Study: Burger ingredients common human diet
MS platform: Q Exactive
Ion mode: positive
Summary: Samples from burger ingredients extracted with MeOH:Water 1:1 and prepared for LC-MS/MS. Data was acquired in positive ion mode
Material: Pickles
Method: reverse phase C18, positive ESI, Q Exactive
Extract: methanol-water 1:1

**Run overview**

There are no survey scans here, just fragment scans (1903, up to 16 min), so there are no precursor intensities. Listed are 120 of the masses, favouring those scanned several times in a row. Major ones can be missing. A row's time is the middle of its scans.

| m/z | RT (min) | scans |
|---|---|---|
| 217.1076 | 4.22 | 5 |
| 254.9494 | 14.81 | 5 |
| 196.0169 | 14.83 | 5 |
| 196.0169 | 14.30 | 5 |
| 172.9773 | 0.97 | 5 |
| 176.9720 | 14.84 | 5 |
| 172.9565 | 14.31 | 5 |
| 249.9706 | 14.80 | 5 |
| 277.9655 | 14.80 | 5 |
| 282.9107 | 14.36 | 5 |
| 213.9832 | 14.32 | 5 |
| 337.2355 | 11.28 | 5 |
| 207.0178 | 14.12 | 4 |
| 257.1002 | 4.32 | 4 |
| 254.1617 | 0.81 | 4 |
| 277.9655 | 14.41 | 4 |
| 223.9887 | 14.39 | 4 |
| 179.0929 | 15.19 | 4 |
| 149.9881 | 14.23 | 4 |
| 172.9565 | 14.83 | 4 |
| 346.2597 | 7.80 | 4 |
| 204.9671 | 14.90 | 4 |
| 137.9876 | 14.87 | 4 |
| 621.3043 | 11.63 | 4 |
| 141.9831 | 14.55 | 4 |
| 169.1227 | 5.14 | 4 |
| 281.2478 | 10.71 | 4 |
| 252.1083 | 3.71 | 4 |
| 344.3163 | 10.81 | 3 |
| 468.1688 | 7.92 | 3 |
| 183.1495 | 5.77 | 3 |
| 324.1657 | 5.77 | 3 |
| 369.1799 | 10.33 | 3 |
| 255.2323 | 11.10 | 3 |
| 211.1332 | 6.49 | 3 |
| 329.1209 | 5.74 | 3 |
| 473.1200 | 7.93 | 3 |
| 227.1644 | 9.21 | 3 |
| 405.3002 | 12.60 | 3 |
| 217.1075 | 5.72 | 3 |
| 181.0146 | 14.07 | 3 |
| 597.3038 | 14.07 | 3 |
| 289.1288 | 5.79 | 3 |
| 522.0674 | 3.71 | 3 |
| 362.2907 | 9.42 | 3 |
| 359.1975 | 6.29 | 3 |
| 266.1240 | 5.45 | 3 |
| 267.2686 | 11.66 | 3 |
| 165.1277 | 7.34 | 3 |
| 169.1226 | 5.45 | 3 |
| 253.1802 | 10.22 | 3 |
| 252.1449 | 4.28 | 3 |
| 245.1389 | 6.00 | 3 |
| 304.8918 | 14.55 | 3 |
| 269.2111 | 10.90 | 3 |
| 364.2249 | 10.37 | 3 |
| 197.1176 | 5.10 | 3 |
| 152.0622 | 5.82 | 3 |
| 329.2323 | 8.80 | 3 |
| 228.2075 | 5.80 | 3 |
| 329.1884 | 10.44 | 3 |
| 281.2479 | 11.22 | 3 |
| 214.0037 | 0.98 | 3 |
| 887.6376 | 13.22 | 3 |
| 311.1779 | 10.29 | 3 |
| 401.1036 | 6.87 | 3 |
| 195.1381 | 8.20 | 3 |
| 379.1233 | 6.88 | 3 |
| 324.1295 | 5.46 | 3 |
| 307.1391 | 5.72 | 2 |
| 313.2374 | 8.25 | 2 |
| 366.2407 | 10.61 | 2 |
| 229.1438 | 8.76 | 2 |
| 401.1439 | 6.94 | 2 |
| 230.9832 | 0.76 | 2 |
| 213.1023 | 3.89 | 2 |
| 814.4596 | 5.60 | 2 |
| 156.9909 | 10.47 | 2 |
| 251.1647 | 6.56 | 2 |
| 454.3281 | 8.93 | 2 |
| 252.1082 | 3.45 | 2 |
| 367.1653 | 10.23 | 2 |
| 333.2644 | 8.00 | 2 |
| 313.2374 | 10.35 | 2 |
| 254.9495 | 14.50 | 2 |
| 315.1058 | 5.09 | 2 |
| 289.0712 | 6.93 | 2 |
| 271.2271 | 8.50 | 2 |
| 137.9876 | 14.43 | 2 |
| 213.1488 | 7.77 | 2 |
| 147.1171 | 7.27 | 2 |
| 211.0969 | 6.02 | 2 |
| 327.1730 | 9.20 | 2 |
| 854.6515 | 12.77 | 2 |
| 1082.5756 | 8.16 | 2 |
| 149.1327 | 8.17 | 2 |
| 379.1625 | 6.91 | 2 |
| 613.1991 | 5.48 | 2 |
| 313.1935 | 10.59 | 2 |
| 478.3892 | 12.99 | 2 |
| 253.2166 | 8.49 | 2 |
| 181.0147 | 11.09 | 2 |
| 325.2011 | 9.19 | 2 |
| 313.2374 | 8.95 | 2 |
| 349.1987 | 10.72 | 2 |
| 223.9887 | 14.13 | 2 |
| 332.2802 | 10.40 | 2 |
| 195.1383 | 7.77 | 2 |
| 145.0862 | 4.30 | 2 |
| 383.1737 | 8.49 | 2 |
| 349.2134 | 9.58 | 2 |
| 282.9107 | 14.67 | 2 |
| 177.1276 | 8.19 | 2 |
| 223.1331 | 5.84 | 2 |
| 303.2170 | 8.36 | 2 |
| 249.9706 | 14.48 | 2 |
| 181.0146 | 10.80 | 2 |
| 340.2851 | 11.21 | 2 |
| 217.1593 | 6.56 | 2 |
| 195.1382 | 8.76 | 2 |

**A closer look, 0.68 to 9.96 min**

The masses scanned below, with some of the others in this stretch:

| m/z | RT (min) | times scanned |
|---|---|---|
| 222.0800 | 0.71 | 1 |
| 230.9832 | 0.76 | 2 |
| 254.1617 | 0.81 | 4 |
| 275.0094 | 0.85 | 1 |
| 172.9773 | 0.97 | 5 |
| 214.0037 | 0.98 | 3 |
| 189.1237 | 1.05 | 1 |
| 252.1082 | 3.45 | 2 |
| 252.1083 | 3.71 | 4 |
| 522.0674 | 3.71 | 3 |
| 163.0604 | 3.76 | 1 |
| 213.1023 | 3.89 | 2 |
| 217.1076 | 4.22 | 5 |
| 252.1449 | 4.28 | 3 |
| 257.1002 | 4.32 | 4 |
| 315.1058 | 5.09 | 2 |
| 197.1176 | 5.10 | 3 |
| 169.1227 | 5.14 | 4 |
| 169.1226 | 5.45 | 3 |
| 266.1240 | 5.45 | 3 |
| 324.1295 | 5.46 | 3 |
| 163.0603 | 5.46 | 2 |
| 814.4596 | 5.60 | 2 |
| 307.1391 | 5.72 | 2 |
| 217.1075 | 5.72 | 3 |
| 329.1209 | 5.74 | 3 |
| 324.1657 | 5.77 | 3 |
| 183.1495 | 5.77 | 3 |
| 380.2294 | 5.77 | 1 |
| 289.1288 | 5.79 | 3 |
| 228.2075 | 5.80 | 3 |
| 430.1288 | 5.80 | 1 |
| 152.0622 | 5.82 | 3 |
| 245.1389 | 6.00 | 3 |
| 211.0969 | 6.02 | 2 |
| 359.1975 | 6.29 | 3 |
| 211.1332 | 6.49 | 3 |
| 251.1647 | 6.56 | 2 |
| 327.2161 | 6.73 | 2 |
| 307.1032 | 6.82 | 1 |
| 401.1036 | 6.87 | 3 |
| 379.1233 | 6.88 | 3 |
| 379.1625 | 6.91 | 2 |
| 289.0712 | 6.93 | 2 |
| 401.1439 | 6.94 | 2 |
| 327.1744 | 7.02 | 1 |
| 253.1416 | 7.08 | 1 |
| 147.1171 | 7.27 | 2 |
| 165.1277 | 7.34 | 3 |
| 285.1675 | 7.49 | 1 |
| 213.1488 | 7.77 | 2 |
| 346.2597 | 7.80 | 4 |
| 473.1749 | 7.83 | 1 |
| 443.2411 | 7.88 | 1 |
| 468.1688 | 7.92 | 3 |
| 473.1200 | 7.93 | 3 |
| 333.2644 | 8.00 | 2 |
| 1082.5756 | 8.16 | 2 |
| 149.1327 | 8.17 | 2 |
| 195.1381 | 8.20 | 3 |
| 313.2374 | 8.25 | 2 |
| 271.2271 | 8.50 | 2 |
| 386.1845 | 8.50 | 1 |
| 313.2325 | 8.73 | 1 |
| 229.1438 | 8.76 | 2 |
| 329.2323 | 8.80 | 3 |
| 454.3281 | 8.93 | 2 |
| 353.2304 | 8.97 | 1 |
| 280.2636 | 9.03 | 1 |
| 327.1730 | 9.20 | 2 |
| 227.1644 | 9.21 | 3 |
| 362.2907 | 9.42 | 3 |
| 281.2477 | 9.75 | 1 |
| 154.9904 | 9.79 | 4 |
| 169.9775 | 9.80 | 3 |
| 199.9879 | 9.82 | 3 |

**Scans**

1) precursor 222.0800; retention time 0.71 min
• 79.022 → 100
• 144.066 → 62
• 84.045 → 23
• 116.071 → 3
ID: Best ion formula, uncertain: C8H16NO4S+.
Annotated peaks:
- 79.022: C2H7OS+
- 84.045: C4H6NO+
- 144.066: C6H10NO3+ loss of C2H6OS

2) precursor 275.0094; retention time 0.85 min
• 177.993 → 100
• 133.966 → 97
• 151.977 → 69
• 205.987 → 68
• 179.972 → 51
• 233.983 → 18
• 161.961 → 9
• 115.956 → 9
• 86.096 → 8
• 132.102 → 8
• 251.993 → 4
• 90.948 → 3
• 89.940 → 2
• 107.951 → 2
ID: Reads as inorganic or metal-containing ion.

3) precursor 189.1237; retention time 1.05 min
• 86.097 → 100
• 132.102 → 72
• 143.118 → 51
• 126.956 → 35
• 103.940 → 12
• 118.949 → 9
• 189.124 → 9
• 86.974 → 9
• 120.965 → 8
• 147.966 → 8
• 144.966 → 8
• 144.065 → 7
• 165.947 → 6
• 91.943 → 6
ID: C8H17N2O3+; most likely C8H16N2O3 as [M+H]+. No structure assigned. A better scan would help confirm this.
Annotated peaks:
- 86.097: C5H12N+
- 132.102: C6H14NO2+ loss of C2H3NO
- 143.118: C7H15N2O+ loss of CH2O2
- 144.065: C6H10NO3+ loss of C2H7N
- 189.124: C8H17N2O3+ (precursor)
Ranked candidates for C8H16N2O3 [M+H]+:
- Gly-Ile, CCC(C)C(NC(=O)CN)C(=O)O: 0.15
- not listed: 0.85

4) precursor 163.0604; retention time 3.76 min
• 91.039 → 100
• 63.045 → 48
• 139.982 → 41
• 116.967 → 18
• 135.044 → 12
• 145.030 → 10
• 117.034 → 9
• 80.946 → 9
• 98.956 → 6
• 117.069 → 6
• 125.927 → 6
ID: Best ion formula, uncertain: C6H11O5+. This ion alone may not settle the call.
Annotated peaks:
- 63.045: C2H7O2+
- 91.039: C3H7O3+ loss of C3H4O2

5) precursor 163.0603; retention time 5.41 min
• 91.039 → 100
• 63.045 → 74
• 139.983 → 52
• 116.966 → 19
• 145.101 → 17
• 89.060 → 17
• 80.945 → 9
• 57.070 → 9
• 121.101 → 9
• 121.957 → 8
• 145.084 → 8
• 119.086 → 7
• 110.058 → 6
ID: Best ion formula, uncertain: C6H11O5+. This ion alone may not settle the call.
Annotated peaks:
- 57.070: C4H9+
- 63.045: C2H7O2+
- 89.060: C4H9O2+ loss of C2H2O3
- 91.039: C3H7O3+ loss of C3H4O2

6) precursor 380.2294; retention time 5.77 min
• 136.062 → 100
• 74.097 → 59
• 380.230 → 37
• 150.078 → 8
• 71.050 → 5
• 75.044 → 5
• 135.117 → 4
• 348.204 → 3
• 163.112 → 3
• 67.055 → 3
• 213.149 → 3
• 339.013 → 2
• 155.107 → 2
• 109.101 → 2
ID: Formula candidates: C18H30N5O4+ 0.56. If right, neutral C18H29N5O4, [M+H]+. Assuming C18H30N5O4+: assigned product ions: 150.078 C6H8N5+, 136.062 C5H6N5+, 75.044 C3H7O2+, 74.097 C4H12N+, 71.050 C4H7O+.

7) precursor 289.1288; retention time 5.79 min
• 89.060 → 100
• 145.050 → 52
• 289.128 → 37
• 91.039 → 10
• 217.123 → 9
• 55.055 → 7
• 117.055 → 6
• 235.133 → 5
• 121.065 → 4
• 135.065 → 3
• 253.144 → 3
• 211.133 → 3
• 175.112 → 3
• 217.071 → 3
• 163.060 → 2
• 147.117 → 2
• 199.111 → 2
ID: Best ion formula, uncertain: C13H21O7+. A better scan would help confirm this.
Annotated peaks:
- 55.055: C4H7+
- 89.060: C4H9O2+
- 91.039: C3H7O3+
- 117.055: C5H9O3+
- 121.065: C8H9O+
- 145.050: C6H9O4+
- 289.128: C13H21O7+ (precursor)
Ranked candidates for C13H22O8 [M+H-H2O]+:
- CC(O)C(=O)OC(C)C(=O)OC(C)C(=O)OC(C)C(C)O (in silico): 0.12
- not listed: 0.88

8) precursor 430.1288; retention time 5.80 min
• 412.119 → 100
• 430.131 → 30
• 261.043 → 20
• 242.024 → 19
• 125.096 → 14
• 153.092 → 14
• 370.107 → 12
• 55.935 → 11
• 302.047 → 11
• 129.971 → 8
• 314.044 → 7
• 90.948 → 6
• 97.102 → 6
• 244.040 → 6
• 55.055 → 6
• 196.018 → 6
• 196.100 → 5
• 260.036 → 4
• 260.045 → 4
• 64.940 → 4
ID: Neutral losses: H2O to 412.119, C2H4O2 to 370.107. Small ions: 153.092 C9H13O2+, 97.102 C7H13+. Formula candidates: C17H24N3O8S+ 0.46.

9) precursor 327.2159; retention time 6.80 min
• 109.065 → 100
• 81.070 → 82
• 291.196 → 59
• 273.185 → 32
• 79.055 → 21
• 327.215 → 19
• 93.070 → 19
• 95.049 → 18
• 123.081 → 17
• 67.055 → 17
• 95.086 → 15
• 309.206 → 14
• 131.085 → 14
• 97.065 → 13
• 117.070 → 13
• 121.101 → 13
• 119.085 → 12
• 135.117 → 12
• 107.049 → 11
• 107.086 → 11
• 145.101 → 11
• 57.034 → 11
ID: C18H31O5+; most likely C18H30O5 as [M+H]+. No structure assigned.
Annotated peaks:
- 57.034: C3H5O+
- 67.055: C5H7+
- 79.055: C6H7+
- 81.070: C6H9+
- 93.070: C7H9+
- 95.049: C6H7O+
- 95.086: C7H11+
- 97.065: C6H9O+
- 107.049: C7H7O+
- 107.086: C8H11+
- 109.065: C7H9O+
- 117.070: C9H9+
- 119.085: C9H11+
- 123.081: C8H11O+
- 131.085: C10H11+
- 135.117: C10H15+
- 145.101: C11H13+
- 273.185: C18H25O2+ loss of 3 H2O
- 291.196: C18H27O3+ loss of 2 H2O
- 309.206: C18H29O4+ loss of H2O
- 327.215: C18H31O5+ (precursor)

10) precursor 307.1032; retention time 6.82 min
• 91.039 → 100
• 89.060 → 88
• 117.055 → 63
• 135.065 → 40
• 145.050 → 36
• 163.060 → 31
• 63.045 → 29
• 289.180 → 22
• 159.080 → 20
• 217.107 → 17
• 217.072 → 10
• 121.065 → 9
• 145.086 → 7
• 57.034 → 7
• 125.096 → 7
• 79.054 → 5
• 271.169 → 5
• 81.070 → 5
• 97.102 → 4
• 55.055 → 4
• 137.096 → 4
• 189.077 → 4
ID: Tentatively CC(O)C(=O)OC(C)C(=O)OC(C)C(=O)OC(C)C(=O)O or a related isomer (C12H18O9, [M+H]+). Likely class: Carboxylic acids and derivatives.
Annotated peaks:
- 55.055: C4H7+
- 57.034: C3H5O+
- 63.045: C2H7O2+
- 79.054: C6H7+
- 81.070: C6H9+
- 89.060: C4H9O2+
- 91.039: C3H7O3+
- 97.102: C7H13+
- 117.055: C5H9O3+
- 121.065: C8H9O+
- 125.096: C8H13O+
- 135.065: C5H11O4+
- 137.096: C9H13O+
- 145.050: C6H9O4+
- 145.086: C7H13O3+
- 159.080: C11H11O+
- 163.060: C6H11O5+
- 189.077: C8H13O5+
- 217.072: C9H13O6+ loss of C3H6O3
- 217.107: C10H17O5+ loss of C2H2O4
Ranked candidates for C12H18O9 [M+H]+:
- CC(O)C(=O)OC(C)C(=O)OC(C)C(=O)OC(C)C(=O)O: 0.39
- CC(O)C(=O)OC(C)C(=O)OCCC(=O)OCCC(=O)O: 0.05
- not listed: 0.56

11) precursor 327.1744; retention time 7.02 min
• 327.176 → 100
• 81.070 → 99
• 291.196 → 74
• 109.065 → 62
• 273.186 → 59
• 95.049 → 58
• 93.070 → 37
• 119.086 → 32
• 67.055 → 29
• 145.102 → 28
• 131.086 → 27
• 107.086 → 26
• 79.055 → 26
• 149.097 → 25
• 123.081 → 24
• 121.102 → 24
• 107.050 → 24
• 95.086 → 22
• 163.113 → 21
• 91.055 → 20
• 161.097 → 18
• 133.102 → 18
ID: Small ions: 145.102 C11H13+, 133.102 C10H13+, 131.086 C10H11+, 123.081 C8H11O+, 119.086 C9H11+, 109.065 C7H9O+, 107.086 C8H11+, 107.050 C7H7O+, 95.086 C7H11+, 95.049 C6H7O+, 93.070 C7H9+, 91.055 C7H7+, 81.070 C6H9+, 79.055 C6H7+.

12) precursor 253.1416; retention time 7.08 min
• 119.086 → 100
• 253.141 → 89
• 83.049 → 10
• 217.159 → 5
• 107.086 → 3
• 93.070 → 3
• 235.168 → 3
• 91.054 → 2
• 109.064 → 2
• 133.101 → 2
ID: Small ions: 119.086 C9H11+, 83.049 C5H7O+. Formula candidates: C12H22NaO4+ 0.22.

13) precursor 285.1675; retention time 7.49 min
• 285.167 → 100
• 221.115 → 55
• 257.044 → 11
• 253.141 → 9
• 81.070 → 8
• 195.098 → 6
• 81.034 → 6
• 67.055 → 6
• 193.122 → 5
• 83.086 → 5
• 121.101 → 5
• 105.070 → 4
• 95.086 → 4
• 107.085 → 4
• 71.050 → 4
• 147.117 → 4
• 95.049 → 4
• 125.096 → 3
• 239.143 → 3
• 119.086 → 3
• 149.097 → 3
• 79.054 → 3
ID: Neutral losses: CH4O to 253.141. Small ions: 147.117 C11H15+, 125.096 C8H13O+, 119.086 C9H11+, 107.085 C8H11+, 105.070 C8H9+, 95.086 C7H11+, 83.086 C6H11+, 81.070 C6H9+, 81.034 C5H5O+, 79.054 C6H7+, 71.050 C4H7O+, 67.055 C5H7+. Formula candidates: C13H26NaO5+ 0.08.

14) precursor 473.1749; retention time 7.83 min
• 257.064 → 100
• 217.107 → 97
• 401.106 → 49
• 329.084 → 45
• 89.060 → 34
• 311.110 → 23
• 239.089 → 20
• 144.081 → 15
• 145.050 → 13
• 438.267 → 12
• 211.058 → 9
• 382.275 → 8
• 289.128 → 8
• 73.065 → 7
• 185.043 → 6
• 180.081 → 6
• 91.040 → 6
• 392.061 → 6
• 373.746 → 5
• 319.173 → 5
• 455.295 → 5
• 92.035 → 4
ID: Small ions: 144.081 C10H10N+, 91.040 C3H7O3+, 89.060 C4H9O2+, 73.065 C4H9O+. Formula candidates: C18H30N2NaO11+ 0.43; C24H29N2O6S+ 0.12.

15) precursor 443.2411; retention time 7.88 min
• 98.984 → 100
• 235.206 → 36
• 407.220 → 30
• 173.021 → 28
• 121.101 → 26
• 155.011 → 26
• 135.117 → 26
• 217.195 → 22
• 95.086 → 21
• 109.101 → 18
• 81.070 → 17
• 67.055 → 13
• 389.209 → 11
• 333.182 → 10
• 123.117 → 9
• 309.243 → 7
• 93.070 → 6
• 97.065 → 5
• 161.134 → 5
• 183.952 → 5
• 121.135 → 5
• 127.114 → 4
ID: C19H40O9P+; most likely C19H39O9P as [M+H]+. No structure assigned. Likely class: Glycerophospholipids.
Annotated peaks:
- 67.055: C5H7+
- 81.070: C6H9+
- 93.070: C7H9+
- 95.086: C7H11+
- 97.065: C6H9O+
- 98.984: H4O4P+
- 109.101: C8H13+
- 123.117: C9H15+
- 135.117: C10H15+
- 155.011: C3H8O5P+
- 161.134: C12H17+
- 173.021: C3H10O6P+
- 217.195: C16H25+
- 235.206: C16H27O+
- 333.182: C16H30O5P+
- 389.209: C19H34O6P+ loss of 3 H2O
- 407.220: C19H36O7P+ loss of 2 H2O

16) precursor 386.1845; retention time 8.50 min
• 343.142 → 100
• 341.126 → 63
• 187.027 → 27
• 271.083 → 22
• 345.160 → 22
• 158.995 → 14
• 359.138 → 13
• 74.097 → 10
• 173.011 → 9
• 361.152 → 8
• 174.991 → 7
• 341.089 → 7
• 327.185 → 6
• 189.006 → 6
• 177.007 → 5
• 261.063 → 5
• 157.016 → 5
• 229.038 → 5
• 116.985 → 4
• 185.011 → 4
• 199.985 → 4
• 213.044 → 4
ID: Neutral losses: C2H7N to 341.126. Small ions: 74.097 C4H12N+.

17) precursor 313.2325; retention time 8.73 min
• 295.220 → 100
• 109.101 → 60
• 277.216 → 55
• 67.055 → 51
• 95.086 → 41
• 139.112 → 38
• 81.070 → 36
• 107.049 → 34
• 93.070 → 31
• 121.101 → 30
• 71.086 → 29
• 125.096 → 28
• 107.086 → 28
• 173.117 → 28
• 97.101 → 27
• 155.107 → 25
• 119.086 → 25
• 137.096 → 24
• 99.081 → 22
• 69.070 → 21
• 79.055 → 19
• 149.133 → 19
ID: Small ions: 149.133 C11H17+, 139.112 C9H15O+, 137.096 C9H13O+, 125.096 C8H13O+, 109.101 C8H13+, 107.086 C8H11+, 107.049 C7H7O+, 99.081 C6H11O+, 97.101 C7H13+, 95.086 C7H11+, 93.070 C7H9+, 81.070 C6H9+, 79.055 C6H7+, 71.086 C5H11+, 69.070 C5H9+, 67.055 C5H7+.

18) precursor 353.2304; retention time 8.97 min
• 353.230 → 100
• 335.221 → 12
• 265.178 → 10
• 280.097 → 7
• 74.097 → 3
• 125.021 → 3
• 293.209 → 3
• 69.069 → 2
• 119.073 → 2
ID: Ion formula C18H34NaO5+; adduct and structure open. A better scan would help confirm this.

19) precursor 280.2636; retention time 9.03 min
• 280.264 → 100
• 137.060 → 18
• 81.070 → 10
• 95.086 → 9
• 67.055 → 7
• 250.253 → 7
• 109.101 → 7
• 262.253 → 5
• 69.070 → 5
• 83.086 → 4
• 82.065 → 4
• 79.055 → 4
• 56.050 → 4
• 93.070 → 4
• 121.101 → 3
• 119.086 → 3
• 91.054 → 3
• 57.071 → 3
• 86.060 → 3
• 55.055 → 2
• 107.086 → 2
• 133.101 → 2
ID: Ion formula C18H34NO+; adduct and structure open.
Annotated peaks:
- 55.055: C4H7+
- 56.050: C3H6N+
- 57.071: C4H9+
- 67.055: C5H7+
- 69.070: C5H9+
- 79.055: C6H7+
- 81.070: C6H9+
- 82.065: C5H8N+
- 83.086: C6H11+
- 86.060: C4H8NO+
- 91.054: C7H7+
- 93.070: C7H9+
- 95.086: C7H11+
- 107.086: C8H11+
- 109.101: C8H13+
- 119.086: C9H11+
- 133.101: C10H13+
- 250.253: C17H32N+ loss of CH2O
- 262.253: C18H32N+ loss of H2O
- 280.264: C18H34NO+ (precursor)

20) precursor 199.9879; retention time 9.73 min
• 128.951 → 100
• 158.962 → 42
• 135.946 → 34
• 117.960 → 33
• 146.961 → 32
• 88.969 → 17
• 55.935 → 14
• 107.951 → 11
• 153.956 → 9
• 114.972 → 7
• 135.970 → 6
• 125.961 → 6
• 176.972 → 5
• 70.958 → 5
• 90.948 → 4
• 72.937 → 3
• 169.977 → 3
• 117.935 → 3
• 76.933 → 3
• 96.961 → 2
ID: Reads as inorganic or metal-containing ion.

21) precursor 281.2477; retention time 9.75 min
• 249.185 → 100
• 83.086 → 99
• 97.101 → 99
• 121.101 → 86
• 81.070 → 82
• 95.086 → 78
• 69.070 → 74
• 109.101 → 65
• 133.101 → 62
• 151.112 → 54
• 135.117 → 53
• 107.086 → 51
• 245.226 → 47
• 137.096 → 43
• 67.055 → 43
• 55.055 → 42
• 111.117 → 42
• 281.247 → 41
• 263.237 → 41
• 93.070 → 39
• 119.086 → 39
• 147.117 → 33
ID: Ion formula C18H33O2+; adduct and structure open.
Annotated peaks:
- 55.055: C4H7+
- 67.055: C5H7+
- 69.070: C5H9+
- 81.070: C6H9+
- 83.086: C6H11+
- 93.070: C7H9+
- 95.086: C7H11+
- 97.101: C7H13+
- 107.086: C8H11+
- 109.101: C8H13+
- 111.117: C8H15+
- 119.086: C9H11+
- 133.101: C10H13+
- 135.117: C10H15+
- 137.096: C9H13O+
- 147.117: C11H15+
- 151.112: C10H15O+
- 245.226: C18H29+ loss of 2 H2O
- 263.237: C18H31O+ loss of H2O
- 281.247: C18H33O2+ (precursor)

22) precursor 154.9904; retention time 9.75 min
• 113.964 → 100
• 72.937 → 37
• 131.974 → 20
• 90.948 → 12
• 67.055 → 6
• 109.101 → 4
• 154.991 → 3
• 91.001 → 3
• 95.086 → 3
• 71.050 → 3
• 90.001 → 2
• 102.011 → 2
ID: Reads as inorganic or metal-containing ion.

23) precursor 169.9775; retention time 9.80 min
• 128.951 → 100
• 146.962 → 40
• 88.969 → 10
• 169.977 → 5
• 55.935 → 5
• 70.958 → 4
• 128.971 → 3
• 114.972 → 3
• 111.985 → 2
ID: Reads as inorganic or metal-containing ion.

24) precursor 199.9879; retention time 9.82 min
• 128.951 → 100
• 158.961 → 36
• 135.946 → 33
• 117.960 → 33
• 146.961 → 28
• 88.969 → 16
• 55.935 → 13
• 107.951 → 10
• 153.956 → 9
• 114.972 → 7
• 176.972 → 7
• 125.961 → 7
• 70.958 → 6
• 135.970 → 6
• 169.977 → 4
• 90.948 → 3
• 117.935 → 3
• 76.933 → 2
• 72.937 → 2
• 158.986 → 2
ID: Reads as inorganic or metal-containing ion.

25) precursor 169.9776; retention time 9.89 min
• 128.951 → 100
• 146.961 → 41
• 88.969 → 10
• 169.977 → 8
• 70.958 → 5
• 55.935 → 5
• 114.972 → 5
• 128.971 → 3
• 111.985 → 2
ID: Reads as inorganic or metal-containing ion.

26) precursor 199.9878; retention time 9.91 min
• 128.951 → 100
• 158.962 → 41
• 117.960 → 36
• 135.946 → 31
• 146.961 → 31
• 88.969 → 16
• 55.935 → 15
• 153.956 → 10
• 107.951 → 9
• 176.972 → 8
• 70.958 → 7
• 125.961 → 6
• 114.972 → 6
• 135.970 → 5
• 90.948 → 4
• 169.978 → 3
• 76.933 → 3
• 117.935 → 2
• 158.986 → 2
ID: Reads as inorganic or metal-containing ion.

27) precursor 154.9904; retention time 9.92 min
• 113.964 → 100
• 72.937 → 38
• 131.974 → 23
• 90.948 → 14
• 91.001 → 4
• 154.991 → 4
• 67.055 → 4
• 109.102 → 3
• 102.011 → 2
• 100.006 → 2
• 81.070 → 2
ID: Reads as inorganic or metal-containing ion.

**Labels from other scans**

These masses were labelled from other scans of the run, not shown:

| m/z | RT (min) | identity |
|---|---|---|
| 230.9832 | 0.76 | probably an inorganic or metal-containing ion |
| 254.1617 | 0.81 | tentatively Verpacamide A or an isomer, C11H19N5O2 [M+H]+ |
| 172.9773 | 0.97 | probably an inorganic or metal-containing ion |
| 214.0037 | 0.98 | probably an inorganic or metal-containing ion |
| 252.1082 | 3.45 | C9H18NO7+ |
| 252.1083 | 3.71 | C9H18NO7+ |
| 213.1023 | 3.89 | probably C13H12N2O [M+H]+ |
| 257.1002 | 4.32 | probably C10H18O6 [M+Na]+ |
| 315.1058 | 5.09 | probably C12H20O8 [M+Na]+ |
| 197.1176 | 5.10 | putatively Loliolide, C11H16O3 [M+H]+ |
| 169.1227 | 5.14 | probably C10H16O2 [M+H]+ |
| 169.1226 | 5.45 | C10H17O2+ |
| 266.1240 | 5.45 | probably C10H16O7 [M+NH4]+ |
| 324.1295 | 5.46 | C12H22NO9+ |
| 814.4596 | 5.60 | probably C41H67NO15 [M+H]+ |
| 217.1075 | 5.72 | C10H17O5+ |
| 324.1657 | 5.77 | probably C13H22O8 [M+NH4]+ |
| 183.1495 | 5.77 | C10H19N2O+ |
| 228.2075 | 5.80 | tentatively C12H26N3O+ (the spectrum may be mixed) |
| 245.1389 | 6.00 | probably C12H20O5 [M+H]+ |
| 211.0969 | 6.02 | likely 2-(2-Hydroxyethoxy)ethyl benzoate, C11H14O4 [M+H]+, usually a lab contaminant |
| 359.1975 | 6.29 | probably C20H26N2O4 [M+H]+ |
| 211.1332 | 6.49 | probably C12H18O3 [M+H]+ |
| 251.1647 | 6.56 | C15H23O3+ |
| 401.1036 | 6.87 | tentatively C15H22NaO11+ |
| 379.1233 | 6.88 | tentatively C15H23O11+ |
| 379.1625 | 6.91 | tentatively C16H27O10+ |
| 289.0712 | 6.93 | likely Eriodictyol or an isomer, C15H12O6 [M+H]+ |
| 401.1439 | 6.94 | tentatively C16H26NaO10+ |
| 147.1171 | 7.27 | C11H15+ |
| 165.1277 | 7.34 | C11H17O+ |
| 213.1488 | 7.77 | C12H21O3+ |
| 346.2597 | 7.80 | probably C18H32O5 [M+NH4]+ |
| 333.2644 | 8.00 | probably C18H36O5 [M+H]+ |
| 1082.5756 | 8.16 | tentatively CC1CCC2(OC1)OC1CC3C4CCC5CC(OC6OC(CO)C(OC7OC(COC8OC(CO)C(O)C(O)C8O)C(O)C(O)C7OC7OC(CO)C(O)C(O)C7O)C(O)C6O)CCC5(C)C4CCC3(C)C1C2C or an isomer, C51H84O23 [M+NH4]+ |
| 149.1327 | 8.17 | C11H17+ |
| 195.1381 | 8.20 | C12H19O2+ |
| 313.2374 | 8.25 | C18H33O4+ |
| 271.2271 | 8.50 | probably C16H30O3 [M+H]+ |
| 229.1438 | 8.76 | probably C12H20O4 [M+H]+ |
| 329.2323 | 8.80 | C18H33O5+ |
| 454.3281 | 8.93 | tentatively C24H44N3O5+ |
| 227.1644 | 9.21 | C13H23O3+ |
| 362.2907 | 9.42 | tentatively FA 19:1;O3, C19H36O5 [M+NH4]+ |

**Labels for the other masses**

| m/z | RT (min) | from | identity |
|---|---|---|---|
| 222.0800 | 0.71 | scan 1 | tentatively C8H16NO4S+ |
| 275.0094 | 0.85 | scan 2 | probably an inorganic or metal-containing ion |
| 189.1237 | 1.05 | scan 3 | probably C8H16N2O3 [M+H]+ |
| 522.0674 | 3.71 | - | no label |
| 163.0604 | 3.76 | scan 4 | tentatively C6H11O5+ |
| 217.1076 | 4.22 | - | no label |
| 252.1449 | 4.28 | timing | probably [M+NH4]+ of the molecule that gives 257.1002 (C10H18O6) |
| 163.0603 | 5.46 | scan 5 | tentatively C6H11O5+ |
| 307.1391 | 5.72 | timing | probably [M+H]+ of the molecule that gives 324.1657 (C13H22O8) |
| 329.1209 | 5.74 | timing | probably [M+Na]+ of the molecule that gives 324.1657 (C13H22O8) |
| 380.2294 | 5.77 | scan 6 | no label |
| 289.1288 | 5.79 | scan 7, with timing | probably [M+H-H2O]+ of the molecule that gives 324.1657 (C13H22O8) |
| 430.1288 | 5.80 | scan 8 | no label |
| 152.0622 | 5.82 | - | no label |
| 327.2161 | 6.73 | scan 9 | probably C18H30O5 [M+H]+ |
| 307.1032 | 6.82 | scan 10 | tentatively CC(O)C(=O)OC(C)C(=O)OC(C)C(=O)OC(C)C(=O)O or an isomer, C12H18O9 [M+H]+ |
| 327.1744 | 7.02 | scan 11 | no label |
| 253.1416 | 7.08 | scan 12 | no label |
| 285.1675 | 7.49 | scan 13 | no label |
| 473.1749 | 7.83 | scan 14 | no label |
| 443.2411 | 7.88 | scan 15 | probably C19H39O9P [M+H]+ |
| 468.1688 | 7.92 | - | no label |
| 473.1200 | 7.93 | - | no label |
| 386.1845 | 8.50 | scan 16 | no label |
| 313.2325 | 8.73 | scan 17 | no label |
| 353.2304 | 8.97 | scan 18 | probably C18H34NaO5+ |
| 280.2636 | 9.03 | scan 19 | C18H34NO+ |
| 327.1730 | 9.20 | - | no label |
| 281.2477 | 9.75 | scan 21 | C18H33O2+ |
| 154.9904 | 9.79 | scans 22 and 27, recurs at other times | probably an inorganic or metal-containing ion (perhaps background, or a peak's tail) |
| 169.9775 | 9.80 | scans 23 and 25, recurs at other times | probably an inorganic or metal-containing ion (perhaps background, or a peak's tail) |
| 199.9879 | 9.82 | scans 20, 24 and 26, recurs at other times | probably an inorganic or metal-containing ion (perhaps background, or a peak's tail) |

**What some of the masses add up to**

- At 4.32 min, 2 masses probably come from one molecule, C10H18O6: 257.1002 [M+Na]+ and 252.1449 [M+NH4]+.
- At 5.77 min, 4 masses probably come from one molecule, C13H22O8: 324.1657 [M+NH4]+, 307.1391 [M+H]+, 329.1209 [M+Na]+ and 289.1288 [M+H-H2O]+.